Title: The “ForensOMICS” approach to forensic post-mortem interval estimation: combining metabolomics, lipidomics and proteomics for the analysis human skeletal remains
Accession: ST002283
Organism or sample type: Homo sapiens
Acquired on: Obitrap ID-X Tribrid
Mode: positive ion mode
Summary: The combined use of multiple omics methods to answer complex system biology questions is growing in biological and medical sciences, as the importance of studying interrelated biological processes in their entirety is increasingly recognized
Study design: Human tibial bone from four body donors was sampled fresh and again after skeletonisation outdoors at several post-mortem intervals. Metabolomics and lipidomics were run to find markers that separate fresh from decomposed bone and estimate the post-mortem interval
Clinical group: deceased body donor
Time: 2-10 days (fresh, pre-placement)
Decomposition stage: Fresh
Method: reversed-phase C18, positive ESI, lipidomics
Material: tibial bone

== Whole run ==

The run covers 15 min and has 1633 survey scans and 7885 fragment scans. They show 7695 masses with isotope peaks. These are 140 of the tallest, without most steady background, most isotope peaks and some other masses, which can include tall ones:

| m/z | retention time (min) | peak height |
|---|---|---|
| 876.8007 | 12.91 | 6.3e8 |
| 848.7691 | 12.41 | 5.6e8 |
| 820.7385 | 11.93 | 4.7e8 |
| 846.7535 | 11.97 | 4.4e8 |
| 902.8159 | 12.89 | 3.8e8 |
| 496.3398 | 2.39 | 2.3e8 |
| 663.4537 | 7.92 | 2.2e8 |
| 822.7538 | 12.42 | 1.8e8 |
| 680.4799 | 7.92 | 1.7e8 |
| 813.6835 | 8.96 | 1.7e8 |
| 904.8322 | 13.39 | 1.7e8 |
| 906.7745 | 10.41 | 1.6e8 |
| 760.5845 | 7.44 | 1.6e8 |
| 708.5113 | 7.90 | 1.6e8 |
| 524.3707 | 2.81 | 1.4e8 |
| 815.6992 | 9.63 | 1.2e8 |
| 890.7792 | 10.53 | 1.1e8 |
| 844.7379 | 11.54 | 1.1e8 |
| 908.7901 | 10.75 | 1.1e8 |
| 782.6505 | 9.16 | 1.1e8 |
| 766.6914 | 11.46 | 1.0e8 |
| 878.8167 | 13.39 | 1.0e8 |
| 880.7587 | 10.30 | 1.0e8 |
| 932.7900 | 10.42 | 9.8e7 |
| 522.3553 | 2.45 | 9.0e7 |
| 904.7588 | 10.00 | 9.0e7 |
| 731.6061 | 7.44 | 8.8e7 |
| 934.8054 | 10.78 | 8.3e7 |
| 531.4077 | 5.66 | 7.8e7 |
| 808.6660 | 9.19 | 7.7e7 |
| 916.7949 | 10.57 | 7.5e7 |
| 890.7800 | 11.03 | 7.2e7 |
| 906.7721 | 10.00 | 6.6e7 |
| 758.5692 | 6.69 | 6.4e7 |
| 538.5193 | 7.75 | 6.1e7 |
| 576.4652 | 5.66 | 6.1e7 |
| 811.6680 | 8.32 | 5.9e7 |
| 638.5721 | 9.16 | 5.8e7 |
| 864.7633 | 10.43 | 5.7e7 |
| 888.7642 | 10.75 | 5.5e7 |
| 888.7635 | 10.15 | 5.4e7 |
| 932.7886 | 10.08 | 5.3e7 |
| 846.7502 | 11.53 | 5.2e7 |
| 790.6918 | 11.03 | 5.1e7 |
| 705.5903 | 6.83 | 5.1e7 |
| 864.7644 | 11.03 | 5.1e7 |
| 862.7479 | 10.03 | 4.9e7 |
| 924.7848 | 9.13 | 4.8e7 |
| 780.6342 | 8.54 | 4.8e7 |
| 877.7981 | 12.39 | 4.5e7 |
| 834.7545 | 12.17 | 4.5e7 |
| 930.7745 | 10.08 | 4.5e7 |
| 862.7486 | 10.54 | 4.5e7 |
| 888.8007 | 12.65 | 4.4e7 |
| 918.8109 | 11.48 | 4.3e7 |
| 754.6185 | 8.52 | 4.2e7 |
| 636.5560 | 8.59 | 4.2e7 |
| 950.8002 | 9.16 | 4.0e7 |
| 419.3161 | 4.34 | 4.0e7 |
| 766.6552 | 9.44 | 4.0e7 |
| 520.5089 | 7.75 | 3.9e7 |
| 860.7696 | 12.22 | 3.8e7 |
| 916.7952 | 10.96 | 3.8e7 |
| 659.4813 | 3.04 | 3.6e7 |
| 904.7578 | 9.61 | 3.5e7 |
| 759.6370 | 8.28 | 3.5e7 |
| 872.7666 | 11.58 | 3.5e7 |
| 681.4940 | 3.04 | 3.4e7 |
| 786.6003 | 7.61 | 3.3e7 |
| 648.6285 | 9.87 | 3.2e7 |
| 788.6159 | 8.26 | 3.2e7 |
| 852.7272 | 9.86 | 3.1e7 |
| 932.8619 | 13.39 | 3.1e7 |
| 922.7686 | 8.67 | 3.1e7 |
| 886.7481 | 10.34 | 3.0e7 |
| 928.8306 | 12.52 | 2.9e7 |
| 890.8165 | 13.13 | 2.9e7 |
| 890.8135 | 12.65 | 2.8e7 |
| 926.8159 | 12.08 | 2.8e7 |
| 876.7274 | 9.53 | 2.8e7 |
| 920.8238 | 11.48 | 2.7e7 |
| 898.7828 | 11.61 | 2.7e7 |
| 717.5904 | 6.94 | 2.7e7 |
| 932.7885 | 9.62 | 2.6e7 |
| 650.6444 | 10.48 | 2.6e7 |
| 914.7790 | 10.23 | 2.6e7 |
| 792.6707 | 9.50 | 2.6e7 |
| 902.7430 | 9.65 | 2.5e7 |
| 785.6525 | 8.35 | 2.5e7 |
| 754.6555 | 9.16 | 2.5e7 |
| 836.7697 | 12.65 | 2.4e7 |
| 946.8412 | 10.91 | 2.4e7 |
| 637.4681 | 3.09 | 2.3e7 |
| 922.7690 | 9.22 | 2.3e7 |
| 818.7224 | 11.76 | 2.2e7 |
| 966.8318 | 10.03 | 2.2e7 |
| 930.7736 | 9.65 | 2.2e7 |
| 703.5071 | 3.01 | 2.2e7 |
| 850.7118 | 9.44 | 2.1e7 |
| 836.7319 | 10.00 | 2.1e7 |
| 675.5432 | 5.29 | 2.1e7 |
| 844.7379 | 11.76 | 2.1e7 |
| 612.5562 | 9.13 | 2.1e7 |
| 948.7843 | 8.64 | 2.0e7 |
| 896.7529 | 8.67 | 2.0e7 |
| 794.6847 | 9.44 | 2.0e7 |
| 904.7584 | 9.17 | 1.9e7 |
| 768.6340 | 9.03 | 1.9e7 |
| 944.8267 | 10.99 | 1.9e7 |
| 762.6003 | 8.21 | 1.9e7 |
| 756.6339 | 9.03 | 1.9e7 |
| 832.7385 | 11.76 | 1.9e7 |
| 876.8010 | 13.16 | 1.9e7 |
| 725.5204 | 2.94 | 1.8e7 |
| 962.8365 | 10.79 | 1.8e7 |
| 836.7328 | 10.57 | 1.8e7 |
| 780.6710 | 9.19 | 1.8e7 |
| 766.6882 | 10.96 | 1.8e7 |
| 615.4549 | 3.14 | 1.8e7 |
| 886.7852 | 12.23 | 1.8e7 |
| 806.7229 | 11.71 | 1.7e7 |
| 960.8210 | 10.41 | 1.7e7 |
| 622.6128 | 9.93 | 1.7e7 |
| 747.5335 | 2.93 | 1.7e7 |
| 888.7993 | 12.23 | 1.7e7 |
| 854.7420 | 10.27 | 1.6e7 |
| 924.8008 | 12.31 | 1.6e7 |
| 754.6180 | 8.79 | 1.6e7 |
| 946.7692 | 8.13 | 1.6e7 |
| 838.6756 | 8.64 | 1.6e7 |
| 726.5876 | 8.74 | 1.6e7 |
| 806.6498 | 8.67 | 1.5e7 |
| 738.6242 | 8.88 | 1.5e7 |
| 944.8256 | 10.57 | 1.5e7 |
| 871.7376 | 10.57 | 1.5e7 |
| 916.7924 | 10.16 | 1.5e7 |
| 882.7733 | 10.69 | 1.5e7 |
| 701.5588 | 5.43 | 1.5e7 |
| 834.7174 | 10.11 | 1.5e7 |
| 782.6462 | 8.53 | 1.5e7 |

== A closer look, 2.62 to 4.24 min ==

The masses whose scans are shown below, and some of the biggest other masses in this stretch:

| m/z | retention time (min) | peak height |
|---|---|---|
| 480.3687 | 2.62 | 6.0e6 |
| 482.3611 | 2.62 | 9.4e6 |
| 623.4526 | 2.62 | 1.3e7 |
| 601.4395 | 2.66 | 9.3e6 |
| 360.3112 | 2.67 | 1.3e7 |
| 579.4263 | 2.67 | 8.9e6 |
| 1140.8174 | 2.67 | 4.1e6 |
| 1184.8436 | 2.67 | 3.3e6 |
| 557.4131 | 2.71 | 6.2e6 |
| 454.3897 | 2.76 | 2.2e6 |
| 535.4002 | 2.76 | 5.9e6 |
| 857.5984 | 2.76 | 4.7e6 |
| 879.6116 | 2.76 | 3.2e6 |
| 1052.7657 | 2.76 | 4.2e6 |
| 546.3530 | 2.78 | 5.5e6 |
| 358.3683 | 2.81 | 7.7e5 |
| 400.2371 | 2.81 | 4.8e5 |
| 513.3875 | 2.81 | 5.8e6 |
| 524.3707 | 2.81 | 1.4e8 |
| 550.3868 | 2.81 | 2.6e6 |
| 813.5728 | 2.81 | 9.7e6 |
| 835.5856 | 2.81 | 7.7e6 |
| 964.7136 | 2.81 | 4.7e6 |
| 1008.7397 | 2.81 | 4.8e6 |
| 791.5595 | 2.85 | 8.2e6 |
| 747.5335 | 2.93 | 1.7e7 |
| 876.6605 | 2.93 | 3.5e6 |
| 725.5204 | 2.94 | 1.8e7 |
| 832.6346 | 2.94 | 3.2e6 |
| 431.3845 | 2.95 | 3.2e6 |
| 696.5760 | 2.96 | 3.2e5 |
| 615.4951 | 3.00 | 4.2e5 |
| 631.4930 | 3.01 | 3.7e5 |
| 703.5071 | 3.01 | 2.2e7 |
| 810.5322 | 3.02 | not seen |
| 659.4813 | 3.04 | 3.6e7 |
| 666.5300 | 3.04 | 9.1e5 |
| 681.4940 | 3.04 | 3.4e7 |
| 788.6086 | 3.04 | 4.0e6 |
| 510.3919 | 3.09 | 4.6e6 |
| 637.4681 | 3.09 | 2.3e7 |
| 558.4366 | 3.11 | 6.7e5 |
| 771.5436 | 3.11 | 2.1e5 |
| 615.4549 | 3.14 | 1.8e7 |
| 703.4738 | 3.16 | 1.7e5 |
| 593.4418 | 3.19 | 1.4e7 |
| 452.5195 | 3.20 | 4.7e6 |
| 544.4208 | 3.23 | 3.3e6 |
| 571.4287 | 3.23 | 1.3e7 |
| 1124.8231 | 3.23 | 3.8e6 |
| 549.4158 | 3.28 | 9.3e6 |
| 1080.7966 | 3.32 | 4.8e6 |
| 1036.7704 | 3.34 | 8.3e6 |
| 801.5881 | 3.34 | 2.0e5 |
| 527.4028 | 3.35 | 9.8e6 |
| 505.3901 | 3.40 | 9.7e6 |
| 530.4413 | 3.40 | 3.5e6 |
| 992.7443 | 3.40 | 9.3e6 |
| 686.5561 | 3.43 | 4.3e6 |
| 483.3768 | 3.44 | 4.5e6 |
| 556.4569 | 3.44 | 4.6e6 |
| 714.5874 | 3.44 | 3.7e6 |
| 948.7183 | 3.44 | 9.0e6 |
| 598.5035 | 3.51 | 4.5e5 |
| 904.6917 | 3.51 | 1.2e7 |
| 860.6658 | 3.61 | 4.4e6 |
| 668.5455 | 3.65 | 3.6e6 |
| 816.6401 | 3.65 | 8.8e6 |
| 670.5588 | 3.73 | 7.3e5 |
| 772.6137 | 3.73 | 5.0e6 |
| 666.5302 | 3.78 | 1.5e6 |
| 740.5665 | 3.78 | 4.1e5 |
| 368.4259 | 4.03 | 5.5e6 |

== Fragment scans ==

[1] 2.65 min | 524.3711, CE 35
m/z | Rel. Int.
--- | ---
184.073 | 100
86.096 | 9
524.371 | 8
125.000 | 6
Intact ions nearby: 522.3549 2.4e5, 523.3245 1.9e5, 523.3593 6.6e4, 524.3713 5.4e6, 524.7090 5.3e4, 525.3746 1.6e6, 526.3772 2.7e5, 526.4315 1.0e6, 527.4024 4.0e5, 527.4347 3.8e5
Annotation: The ion is C26H55NO7P+. (p = 1.00).
Assigned peaks: m/z 86.096 C5H12N+; m/z 125.000 C2H6O4P+; m/z 184.073 C5H15NO4P+; m/z 524.371 C26H55NO7P+ precursor

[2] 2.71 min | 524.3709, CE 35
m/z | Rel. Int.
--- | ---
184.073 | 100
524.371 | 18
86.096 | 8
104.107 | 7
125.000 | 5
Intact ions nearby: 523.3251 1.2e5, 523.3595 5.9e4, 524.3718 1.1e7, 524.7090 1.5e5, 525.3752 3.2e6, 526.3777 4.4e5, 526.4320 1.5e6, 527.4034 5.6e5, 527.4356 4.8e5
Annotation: LPC 18:0, C26H54NO7P, [M+H]+; lysophosphatidylcholine by its class-specific fragments. Branching and the place of the chain on the backbone are not determined.
Assigned peaks: m/z 86.096 C5H12N+; m/z 104.107 C5H14NO+; m/z 125.000 C2H6O4P+; m/z 184.073 C5H15NO4P+; m/z 524.371 C26H55NO7P+ precursor

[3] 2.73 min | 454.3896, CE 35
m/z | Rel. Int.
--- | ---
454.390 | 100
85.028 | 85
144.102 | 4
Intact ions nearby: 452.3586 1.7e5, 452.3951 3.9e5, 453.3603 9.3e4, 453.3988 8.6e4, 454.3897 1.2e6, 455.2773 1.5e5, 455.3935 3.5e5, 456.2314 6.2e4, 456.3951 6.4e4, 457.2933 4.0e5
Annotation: The ion is C27H52NO4+. (p = 1.00).
Assigned peaks: m/z 85.028 C4H5O2+; m/z 144.102 C7H14NO2+; m/z 454.390 C27H52NO4+ precursor

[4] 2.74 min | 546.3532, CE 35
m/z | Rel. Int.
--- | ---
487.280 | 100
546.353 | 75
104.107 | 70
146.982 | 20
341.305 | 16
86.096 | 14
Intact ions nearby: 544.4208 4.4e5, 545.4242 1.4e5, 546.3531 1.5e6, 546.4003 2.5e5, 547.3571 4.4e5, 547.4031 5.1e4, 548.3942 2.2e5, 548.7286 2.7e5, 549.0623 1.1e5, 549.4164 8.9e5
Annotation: Elutes with scan 2, and the two masses fit one molecule, C26H54NO7P, as [M+H]+ there and [M+Na]+ here. LPC 18:0, C26H54NO7P, [M+Na]+ (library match). Branching and the place of the chain on the backbone are not determined.
Assigned peaks: m/z 86.096 C5H12N+; m/z 104.107 C5H14NO+; m/z 146.982 C2H5NaO4P+; m/z 341.305 C21H41O3+; m/z 487.280 C23H45NaO7P+; m/z 546.353 C26H54NNaO7P+ precursor

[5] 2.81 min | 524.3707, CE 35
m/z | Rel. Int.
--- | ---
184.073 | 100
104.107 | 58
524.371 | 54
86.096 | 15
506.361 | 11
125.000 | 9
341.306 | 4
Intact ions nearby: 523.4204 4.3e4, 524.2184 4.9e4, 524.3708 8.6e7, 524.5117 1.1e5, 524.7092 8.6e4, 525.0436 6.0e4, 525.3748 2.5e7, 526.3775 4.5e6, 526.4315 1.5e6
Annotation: LPC 18:0, C26H54NO7P, [M+H]+; lysophosphatidylcholine by its class-specific fragments. Branching and the place of the chain on the backbone are not determined.
Assigned peaks: m/z 86.096 C5H12N+; m/z 104.107 C5H14NO+; m/z 125.000 C2H6O4P+; m/z 184.073 C5H15NO4P+; m/z 506.361 C26H53NO6P+; m/z 524.371 C26H55NO7P+ precursor

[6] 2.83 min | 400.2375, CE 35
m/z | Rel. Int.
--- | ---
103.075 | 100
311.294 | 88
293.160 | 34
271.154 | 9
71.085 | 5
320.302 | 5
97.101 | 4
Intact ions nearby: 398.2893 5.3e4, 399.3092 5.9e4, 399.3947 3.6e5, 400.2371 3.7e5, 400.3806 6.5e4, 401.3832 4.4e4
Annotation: Small ions: 103.075 C5H11O2+, 71.085 C5H11+. No formula scored well. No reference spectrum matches.

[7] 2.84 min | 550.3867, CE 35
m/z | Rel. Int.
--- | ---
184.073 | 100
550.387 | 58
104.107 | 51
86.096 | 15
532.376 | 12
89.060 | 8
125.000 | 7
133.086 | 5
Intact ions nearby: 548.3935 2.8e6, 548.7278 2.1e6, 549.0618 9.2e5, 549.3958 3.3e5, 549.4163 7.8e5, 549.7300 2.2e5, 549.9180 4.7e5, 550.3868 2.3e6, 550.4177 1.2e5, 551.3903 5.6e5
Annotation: Fragments are those of a lysophosphatidylcholine. Mass fits LPC 20:1, C28H56NO7P, as [M+H]+. Double-bond position and branching are not determined.
Assigned peaks: m/z 86.096 C5H12N+; m/z 104.107 C5H14NO+; m/z 125.000 C2H6O4P+; m/z 184.073 C5H15NO4P+; m/z 532.376 C28H55NO6P+; m/z 550.387 C28H57NO7P+ precursor

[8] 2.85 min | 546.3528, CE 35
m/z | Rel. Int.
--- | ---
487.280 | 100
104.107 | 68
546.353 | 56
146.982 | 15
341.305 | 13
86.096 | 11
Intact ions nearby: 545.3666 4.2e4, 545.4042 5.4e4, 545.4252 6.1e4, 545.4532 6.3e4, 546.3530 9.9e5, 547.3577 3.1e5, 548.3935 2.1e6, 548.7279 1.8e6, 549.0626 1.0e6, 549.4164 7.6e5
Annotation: Elutes with scan 2, and together they fit one molecule, C26H54NO7P, as [M+H]+ there and [M+Na]+ here. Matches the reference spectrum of LPC 18:0: C26H54NO7P, ion [M+Na]+. Branching and the place of the chain on the backbone are not determined.
Assigned peaks: m/z 86.096 C5H12N+; m/z 104.107 C5H14NO+; m/z 146.982 C2H5NaO4P+; m/z 341.305 C21H41O3+; m/z 487.280 C23H45NaO7P+; m/z 546.353 C26H54NNaO7P+ precursor

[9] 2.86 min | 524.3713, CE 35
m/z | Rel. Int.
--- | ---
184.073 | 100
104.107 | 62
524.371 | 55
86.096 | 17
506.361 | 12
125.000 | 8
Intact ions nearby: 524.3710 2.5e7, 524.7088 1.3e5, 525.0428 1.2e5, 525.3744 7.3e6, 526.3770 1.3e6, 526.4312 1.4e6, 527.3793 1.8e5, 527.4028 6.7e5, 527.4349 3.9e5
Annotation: Level 3: LPC 18:0 | C26H54NO7P | [M+H]+.
Assigned peaks: m/z 86.096 C5H12N+; m/z 104.107 C5H14NO+; m/z 125.000 C2H6O4P+; m/z 184.073 C5H15NO4P+; m/z 506.361 C26H53NO6P+; m/z 524.371 C26H55NO7P+ precursor

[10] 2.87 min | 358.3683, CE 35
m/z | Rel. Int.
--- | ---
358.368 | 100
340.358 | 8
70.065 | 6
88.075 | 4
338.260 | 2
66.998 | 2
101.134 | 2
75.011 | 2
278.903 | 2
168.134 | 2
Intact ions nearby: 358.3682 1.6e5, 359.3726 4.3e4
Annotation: The ion is C22H48NO2+. (p = 0.96).
Assigned peaks: m/z 70.065 C4H8N+; m/z 88.075 C4H10NO+; m/z 340.358 C22H46NO+; m/z 358.368 C22H48NO2+ precursor

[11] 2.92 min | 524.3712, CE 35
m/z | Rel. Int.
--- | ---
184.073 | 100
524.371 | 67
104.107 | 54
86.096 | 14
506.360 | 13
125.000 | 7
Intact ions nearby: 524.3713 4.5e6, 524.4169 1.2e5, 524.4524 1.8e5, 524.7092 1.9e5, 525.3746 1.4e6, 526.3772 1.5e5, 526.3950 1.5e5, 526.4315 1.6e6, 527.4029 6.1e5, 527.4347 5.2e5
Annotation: LPC 18:0, C26H54NO7P, [M+H]+; lysophosphatidylcholine by its class-specific fragments. Branching and the place of the chain on the backbone are not determined.
Assigned peaks: m/z 86.096 C5H12N+; m/z 104.107 C5H14NO+; m/z 125.000 C2H6O4P+; m/z 184.073 C5H15NO4P+; m/z 506.360 C26H53NO6P+; m/z 524.371 C26H55NO7P+ precursor

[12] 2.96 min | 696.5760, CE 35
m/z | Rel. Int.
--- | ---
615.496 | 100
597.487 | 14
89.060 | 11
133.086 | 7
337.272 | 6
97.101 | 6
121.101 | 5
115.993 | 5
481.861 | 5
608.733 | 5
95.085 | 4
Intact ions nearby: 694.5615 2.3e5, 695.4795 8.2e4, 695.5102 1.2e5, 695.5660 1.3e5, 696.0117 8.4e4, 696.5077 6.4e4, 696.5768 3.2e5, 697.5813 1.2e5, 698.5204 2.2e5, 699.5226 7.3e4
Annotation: Best formula C41H77NO7 as [M+H]+; not identified further.
Assigned peaks: m/z 95.085 C7H11+; m/z 97.101 C7H13+; m/z 121.101 C9H13+; m/z 337.272 C21H37O3+; m/z 597.487 C39H65O4+; m/z 615.496 C39H67O5+

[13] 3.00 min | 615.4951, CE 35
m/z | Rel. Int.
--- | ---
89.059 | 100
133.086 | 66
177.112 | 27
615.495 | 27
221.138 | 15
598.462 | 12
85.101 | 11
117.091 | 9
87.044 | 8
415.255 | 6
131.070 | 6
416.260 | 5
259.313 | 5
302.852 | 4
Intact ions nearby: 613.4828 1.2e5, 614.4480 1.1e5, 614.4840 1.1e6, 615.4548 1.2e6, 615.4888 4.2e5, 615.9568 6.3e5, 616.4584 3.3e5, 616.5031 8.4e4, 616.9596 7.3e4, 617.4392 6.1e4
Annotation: Ion formula probably C37H68NaO5+. This spectrum alone may not be enough to confirm it. (p = 0.53).
Assigned peaks: m/z 85.101 C6H13+; m/z 87.044 C4H7O2+; m/z 117.091 C6H13O2+; m/z 131.070 C6H11O3+; m/z 615.495 C37H68NaO5+ precursor

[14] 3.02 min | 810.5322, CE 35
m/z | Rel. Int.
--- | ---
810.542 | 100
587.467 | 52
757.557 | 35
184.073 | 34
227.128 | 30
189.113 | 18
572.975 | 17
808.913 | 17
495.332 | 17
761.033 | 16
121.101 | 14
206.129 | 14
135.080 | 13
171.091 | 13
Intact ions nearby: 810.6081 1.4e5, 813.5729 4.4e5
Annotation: Small ions: 171.091 C11H11N2+, 135.080 C9H11O+, 121.101 C9H13+. No formula scored well. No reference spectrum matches.

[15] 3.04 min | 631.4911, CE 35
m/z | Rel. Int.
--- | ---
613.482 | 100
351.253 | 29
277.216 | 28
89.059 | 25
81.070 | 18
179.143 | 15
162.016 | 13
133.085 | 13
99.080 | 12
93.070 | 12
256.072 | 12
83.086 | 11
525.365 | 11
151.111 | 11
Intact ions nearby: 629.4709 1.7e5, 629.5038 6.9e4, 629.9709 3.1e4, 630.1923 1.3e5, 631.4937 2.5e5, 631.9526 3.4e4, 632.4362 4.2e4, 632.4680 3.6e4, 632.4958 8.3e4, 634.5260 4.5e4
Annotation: Small ions: 151.111 C10H15O+, 133.085 C6H13O3+, 99.080 C6H11O+, 93.070 C7H9+, 89.059 C4H9O2+, 83.086 C6H11+, 81.070 C6H9+. No formula scored well. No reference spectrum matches.

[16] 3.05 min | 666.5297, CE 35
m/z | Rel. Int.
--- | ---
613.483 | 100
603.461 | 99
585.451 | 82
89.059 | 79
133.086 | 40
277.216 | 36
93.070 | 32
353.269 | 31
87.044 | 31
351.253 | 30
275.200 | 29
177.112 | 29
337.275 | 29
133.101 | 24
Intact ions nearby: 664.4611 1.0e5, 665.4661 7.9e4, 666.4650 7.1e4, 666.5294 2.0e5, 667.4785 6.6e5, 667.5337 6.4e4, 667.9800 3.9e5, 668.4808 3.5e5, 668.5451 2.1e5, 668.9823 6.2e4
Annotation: Ion formula probably C39H72NO7+. This scan alone may not settle the call. (p = 0.86).
Assigned peaks: m/z 87.044 C4H7O2+; m/z 93.070 C7H9+; m/z 133.101 C10H13+; m/z 275.200 C18H27O2+; m/z 277.216 C18H29O2+; m/z 337.275 C24H35N+•; m/z 351.253 C21H35O4+; m/z 353.269 C21H37O4+; m/z 585.451 C37H61O5+; m/z 603.461 C37H63O6+; m/z 613.483 C39H65O5+

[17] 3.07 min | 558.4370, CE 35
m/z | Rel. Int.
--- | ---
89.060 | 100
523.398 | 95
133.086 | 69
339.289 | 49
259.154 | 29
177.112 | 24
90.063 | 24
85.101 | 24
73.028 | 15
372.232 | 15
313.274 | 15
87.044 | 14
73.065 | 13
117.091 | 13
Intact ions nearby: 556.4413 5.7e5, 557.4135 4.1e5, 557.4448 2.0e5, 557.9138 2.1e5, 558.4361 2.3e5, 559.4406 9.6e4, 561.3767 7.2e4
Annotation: Neutral losses: H2O + NH3 to 523.398. Formula candidates: C31H60NO7+ 0.68. Under C31H60NO7+: fragment formulas: 523.398 C31H55O6+, 339.289 C21H39O3+, 313.274 C19H37O3+, 259.154 C13H23O5+, 117.091 C6H13O2+, 87.044 C4H7O2+, 85.101 C6H13+, 73.065 C4H9O+, 73.028 C3H5O2+. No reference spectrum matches.

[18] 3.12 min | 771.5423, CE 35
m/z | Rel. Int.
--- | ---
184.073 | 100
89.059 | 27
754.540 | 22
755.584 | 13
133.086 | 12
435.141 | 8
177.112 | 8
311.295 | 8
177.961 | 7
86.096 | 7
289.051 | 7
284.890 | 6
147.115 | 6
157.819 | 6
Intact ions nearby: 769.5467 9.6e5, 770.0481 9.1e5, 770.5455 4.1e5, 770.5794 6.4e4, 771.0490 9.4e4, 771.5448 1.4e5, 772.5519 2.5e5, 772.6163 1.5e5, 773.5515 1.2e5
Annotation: Small ions: 133.086 C6H13O3+, 89.059 C4H9O2+, 86.096 C5H12N+. No formula scored well. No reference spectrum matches.

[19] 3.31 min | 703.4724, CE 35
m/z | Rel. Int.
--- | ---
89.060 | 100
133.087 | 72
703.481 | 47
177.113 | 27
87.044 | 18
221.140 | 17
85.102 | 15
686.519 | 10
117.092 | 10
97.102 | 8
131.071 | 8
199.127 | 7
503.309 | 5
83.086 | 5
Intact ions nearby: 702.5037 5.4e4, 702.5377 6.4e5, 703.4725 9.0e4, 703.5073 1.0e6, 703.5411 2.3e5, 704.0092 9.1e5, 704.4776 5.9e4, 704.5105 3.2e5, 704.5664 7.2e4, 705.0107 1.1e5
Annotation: Small ions: 89.060 C4H9O2+, 87.044 C4H7O2+, 85.102 C6H13+, 83.086 C6H11+. No formula scored well. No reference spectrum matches. The spectrum may be mixed.

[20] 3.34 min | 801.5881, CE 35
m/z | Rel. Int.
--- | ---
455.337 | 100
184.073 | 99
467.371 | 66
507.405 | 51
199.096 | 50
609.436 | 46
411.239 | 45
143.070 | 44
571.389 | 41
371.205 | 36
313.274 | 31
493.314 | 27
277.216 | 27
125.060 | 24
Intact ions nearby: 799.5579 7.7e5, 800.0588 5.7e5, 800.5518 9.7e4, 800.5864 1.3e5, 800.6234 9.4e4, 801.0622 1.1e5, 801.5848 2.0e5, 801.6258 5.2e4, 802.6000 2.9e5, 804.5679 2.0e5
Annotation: Small ions: 143.070 C7H11O3+, 125.060 C7H9O2+. No formula scored well. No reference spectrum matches.

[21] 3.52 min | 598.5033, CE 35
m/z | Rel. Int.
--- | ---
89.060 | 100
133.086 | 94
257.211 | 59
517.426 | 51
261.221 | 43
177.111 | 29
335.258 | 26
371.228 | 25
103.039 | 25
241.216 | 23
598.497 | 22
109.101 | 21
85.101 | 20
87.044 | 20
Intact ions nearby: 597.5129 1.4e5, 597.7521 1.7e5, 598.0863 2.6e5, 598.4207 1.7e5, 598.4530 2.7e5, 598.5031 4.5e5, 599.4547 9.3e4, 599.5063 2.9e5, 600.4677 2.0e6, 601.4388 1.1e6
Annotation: Small ions: 133.086 C6H13O3+, 109.101 C8H13+, 103.039 C4H7O3+, 89.060 C4H9O2+, 87.044 C4H7O2+, 85.101 C6H13+. No formula scored well. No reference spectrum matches. The spectrum may be mixed.

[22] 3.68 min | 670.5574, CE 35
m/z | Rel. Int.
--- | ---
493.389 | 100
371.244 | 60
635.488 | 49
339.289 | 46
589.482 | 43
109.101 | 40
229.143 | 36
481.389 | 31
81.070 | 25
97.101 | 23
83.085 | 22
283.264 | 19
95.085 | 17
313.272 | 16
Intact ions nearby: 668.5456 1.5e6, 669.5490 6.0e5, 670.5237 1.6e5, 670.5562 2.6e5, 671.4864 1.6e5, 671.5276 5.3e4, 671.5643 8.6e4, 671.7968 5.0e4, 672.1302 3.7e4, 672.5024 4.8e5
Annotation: Small ions: 109.101 C8H13+, 97.101 C7H13+, 95.085 C7H11+, 83.085 C6H11+, 81.070 C6H9+. No formula scored well. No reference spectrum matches.

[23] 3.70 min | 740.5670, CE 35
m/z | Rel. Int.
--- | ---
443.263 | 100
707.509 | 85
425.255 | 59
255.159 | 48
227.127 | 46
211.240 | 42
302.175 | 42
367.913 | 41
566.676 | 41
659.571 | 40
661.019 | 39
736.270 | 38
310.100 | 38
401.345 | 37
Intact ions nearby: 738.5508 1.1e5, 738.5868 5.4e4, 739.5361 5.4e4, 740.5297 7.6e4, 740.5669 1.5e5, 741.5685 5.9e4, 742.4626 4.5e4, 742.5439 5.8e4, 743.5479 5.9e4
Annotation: No formula scored well. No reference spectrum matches.

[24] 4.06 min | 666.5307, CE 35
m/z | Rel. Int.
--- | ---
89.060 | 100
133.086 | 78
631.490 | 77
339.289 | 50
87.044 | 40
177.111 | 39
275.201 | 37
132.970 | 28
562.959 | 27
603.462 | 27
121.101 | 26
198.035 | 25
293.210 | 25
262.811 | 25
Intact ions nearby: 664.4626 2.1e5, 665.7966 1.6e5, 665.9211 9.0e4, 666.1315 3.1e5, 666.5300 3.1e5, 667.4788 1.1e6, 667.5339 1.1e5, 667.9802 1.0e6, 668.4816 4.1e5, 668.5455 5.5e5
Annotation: Ion formula probably C39H72NO7+. This scan alone may not settle the call. (p = 0.69) The spectrum may be mixed.
Assigned peaks: m/z 87.044 C4H7O2+; m/z 121.101 C9H13+; m/z 275.201 C18H27O2+; m/z 293.210 C18H29O3+; m/z 339.289 C21H39O3+; m/z 603.462 C37H63O6+; m/z 631.490 C39H67O6+
Candidates for C39H68O7 [M+NH4]+, with the chance of each: Uvaricin, CCCCCCCCCCC(OC(C)=O)C1CCC(C2CCC(C(O)CCCCCCCCCCCCC3=CC(C)OC3=O)O2)O1, p=20%; none of these, p=80%

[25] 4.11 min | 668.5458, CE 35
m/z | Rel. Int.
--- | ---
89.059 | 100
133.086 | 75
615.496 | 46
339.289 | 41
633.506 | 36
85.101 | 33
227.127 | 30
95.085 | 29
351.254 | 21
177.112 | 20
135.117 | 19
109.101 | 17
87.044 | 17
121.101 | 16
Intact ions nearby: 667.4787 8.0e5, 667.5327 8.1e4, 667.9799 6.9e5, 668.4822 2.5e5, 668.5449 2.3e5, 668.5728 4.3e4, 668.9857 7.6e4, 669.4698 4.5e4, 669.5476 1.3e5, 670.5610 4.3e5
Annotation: Ion formula probably C39H74NO7+. (p = 0.89) The spectrum may be mixed.
Assigned peaks: m/z 85.101 C6H13+; m/z 87.044 C4H7O2+; m/z 95.085 C7H11+; m/z 109.101 C8H13+; m/z 121.101 C9H13+; m/z 135.117 C10H15+; m/z 227.127 C12H19O4+; m/z 339.289 C21H39O3+; m/z 351.254 C24H33NO+•; m/z 615.496 C39H67O5+; m/z 633.506 C39H69O6+

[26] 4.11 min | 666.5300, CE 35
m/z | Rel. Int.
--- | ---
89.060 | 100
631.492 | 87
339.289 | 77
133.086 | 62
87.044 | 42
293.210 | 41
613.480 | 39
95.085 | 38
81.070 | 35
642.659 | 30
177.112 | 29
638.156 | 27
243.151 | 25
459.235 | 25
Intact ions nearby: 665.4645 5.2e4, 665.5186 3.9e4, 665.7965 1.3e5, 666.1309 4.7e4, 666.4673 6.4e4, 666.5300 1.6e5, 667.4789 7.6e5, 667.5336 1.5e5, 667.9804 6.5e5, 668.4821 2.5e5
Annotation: Neutral losses: H2O + NH3 to 631.492. Small ions: 133.086 C6H13O3+, 95.085 C7H11+, 89.060 C4H9O2+, 87.044 C4H7O2+, 81.070 C6H9+. No formula scored well. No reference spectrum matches.

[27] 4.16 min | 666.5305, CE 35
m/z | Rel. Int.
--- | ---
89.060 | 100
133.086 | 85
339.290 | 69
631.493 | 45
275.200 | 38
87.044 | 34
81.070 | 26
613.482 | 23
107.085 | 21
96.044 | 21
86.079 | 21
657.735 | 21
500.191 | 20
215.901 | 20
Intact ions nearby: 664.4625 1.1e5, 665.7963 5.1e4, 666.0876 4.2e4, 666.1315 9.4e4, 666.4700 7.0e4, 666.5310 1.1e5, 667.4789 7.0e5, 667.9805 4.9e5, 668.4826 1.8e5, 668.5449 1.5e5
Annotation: Ion formula probably C39H72NO7+. This scan alone may not settle the call. (p = 0.69) The spectrum may be mixed.
Assigned peaks: m/z 81.070 C6H9+; m/z 87.044 C4H7O2+; m/z 96.044 C5H6NO+; m/z 107.085 C8H11+; m/z 275.200 C18H27O2+; m/z 339.290 C21H39O3+; m/z 613.482 C39H65O5+; m/z 631.493 C39H67O6+
Candidates for C39H68O7 [M+NH4]+, with the chance of each: Uvaricin, CCCCCCCCCCC(OC(C)=O)C1CCC(C2CCC(C(O)CCCCCCCCCCCCC3=CC(C)OC3=O)O2)O1, p=20%; none of these, p=80%

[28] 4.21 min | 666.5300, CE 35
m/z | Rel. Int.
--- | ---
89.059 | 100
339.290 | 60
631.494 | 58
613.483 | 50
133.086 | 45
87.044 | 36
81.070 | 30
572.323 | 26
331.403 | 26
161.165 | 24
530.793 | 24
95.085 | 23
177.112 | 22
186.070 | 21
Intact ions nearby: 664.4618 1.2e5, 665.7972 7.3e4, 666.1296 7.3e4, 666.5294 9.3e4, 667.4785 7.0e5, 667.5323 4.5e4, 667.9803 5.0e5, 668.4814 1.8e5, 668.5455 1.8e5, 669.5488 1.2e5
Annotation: Ion formula probably C39H72NO7+. This scan alone may not settle the call. (p = 0.69).
Assigned peaks: m/z 81.070 C6H9+; m/z 87.044 C4H7O2+; m/z 95.085 C7H11+; m/z 339.290 C21H39O3+; m/z 613.483 C39H65O5+; m/z 631.494 C39H67O6+

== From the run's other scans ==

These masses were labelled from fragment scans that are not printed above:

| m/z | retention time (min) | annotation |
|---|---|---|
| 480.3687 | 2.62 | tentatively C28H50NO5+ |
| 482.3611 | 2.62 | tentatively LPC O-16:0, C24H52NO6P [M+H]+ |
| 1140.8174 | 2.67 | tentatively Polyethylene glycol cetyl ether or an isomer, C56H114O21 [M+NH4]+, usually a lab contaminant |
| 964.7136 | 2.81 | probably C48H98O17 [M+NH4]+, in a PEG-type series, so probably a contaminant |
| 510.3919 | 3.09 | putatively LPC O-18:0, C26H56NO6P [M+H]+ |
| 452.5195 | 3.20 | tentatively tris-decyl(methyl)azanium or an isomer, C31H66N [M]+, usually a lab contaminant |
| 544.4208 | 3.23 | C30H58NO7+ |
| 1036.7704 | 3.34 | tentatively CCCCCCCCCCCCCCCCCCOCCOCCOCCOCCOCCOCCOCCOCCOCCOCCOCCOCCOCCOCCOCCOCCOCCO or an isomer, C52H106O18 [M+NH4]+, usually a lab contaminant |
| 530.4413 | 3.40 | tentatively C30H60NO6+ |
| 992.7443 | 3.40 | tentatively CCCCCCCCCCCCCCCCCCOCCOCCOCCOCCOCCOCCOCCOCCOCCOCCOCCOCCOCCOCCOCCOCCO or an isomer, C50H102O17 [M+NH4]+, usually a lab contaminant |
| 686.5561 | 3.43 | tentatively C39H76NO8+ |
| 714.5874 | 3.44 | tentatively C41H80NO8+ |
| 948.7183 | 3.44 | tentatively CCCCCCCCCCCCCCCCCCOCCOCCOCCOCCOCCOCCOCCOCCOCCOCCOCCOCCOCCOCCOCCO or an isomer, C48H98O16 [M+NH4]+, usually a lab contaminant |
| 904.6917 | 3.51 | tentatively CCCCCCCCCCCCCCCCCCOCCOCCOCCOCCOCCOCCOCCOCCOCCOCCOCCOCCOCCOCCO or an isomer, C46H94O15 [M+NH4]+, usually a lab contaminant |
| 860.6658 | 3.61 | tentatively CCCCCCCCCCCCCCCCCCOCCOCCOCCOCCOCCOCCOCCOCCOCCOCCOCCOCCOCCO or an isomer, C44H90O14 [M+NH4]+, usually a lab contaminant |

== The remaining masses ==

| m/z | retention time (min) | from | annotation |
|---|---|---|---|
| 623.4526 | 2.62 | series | likely an ethoxylated polymer, in a series with steps of C2H4O |
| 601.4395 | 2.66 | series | likely an ethoxylated polymer, in a series with steps of C2H4O |
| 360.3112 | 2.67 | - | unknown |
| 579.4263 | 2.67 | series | likely an ethoxylated polymer, in a series with steps of C2H4O |
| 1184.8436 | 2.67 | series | likely an ethoxylated polymer, in a series with steps of C2H4O |
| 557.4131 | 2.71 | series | likely an ethoxylated polymer, in a series with steps of C2H4O |
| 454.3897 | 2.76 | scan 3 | C27H52NO4+ |
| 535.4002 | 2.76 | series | likely an ethoxylated polymer, in a series with steps of C2H4O |
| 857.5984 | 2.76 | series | likely an ethoxylated polymer, in a series with steps of C2H4O |
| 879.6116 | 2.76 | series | likely an ethoxylated polymer, in a series with steps of C2H4O |
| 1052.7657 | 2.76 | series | likely an ethoxylated polymer, in a series with steps of C2H4O |
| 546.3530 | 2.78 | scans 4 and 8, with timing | probably [M+Na]+ of the molecule that gives 524.3707 (LPC 18:0) |
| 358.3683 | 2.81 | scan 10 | C22H48NO2+ |
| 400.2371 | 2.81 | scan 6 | unknown |
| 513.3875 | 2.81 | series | likely an ethoxylated polymer, in a series with steps of C2H4O |
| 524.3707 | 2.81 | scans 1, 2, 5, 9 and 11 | LPC 18:0, C26H54NO7P [M+H]+ |
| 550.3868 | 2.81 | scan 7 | LPC 20:1, C28H56NO7P [M+H]+ |
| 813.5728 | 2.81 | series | likely an ethoxylated polymer, in a series with steps of C2H4O |
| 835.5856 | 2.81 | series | likely an ethoxylated polymer, in a series with steps of C2H4O |
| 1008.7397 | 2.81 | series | likely an ethoxylated polymer, in a series with steps of C2H4O |
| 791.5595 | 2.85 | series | likely an ethoxylated polymer, in a series with steps of C2H4O |
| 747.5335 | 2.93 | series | likely an ethoxylated polymer, in a series with steps of C2H4O |
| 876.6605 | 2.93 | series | likely an ethoxylated polymer, in a series with steps of C2H4O |
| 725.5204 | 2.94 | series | likely an ethoxylated polymer, in a series with steps of C2H4O |
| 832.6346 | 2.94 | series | likely an ethoxylated polymer, in a series with steps of C2H4O |
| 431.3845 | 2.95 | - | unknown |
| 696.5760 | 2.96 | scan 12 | probably C41H77NO7 [M+H]+ |
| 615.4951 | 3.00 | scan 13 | tentatively C37H68NaO5+ |
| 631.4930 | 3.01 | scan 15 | unknown |
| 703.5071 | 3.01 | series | likely an ethoxylated polymer, in a series with steps of C2H4O |
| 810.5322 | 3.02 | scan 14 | unknown |
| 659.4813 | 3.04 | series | likely an ethoxylated polymer, in a series with steps of C2H4O |
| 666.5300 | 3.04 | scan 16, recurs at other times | tentatively C39H72NO7+ (perhaps background, or a peak's tail) |
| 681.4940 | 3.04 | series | likely an ethoxylated polymer, in a series with steps of C2H4O |
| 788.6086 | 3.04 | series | likely an ethoxylated polymer, in a series with steps of C2H4O |
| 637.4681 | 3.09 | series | likely an ethoxylated polymer, in a series with steps of C2H4O |
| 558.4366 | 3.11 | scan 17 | unknown |
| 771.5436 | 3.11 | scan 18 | unknown |
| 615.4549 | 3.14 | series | likely an ethoxylated polymer, in a series with steps of C2H4O |
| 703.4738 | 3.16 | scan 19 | unknown |
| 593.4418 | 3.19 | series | likely an ethoxylated polymer, in a series with steps of C2H4O |
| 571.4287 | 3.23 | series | likely an ethoxylated polymer, in a series with steps of C2H4O |
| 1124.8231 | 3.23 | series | likely an ethoxylated polymer, in a series with steps of C2H4O |
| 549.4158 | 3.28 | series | likely an ethoxylated polymer, in a series with steps of C2H4O |
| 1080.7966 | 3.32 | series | likely an ethoxylated polymer, in a series with steps of C2H4O |
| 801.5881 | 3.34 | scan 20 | unknown |
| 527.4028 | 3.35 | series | likely an ethoxylated polymer, in a series with steps of C2H4O |
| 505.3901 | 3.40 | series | likely an ethoxylated polymer, in a series with steps of C2H4O |
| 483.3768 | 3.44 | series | likely an ethoxylated polymer, in a series with steps of C2H4O |
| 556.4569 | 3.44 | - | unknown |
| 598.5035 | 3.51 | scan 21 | unknown |
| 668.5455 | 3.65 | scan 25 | tentatively C39H74NO7+ (the spectrum may be mixed) |
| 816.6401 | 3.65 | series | likely an ethoxylated polymer, in a series with steps of C2H4O |
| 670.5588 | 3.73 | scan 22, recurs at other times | unknown (perhaps background, or a peak's tail) |
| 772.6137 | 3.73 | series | likely an ethoxylated polymer, in a series with steps of C2H4O |
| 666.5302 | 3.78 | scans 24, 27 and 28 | tentatively C39H72NO7+ (the spectrum may be mixed) |
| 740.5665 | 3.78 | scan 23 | unknown |
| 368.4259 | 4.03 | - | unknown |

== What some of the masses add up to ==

- At 2.81 min, 2 masses probably come from one molecule, LPC 18:0 (C26H54NO7P): 524.3707 [M+H]+ and 546.3530 [M+Na]+.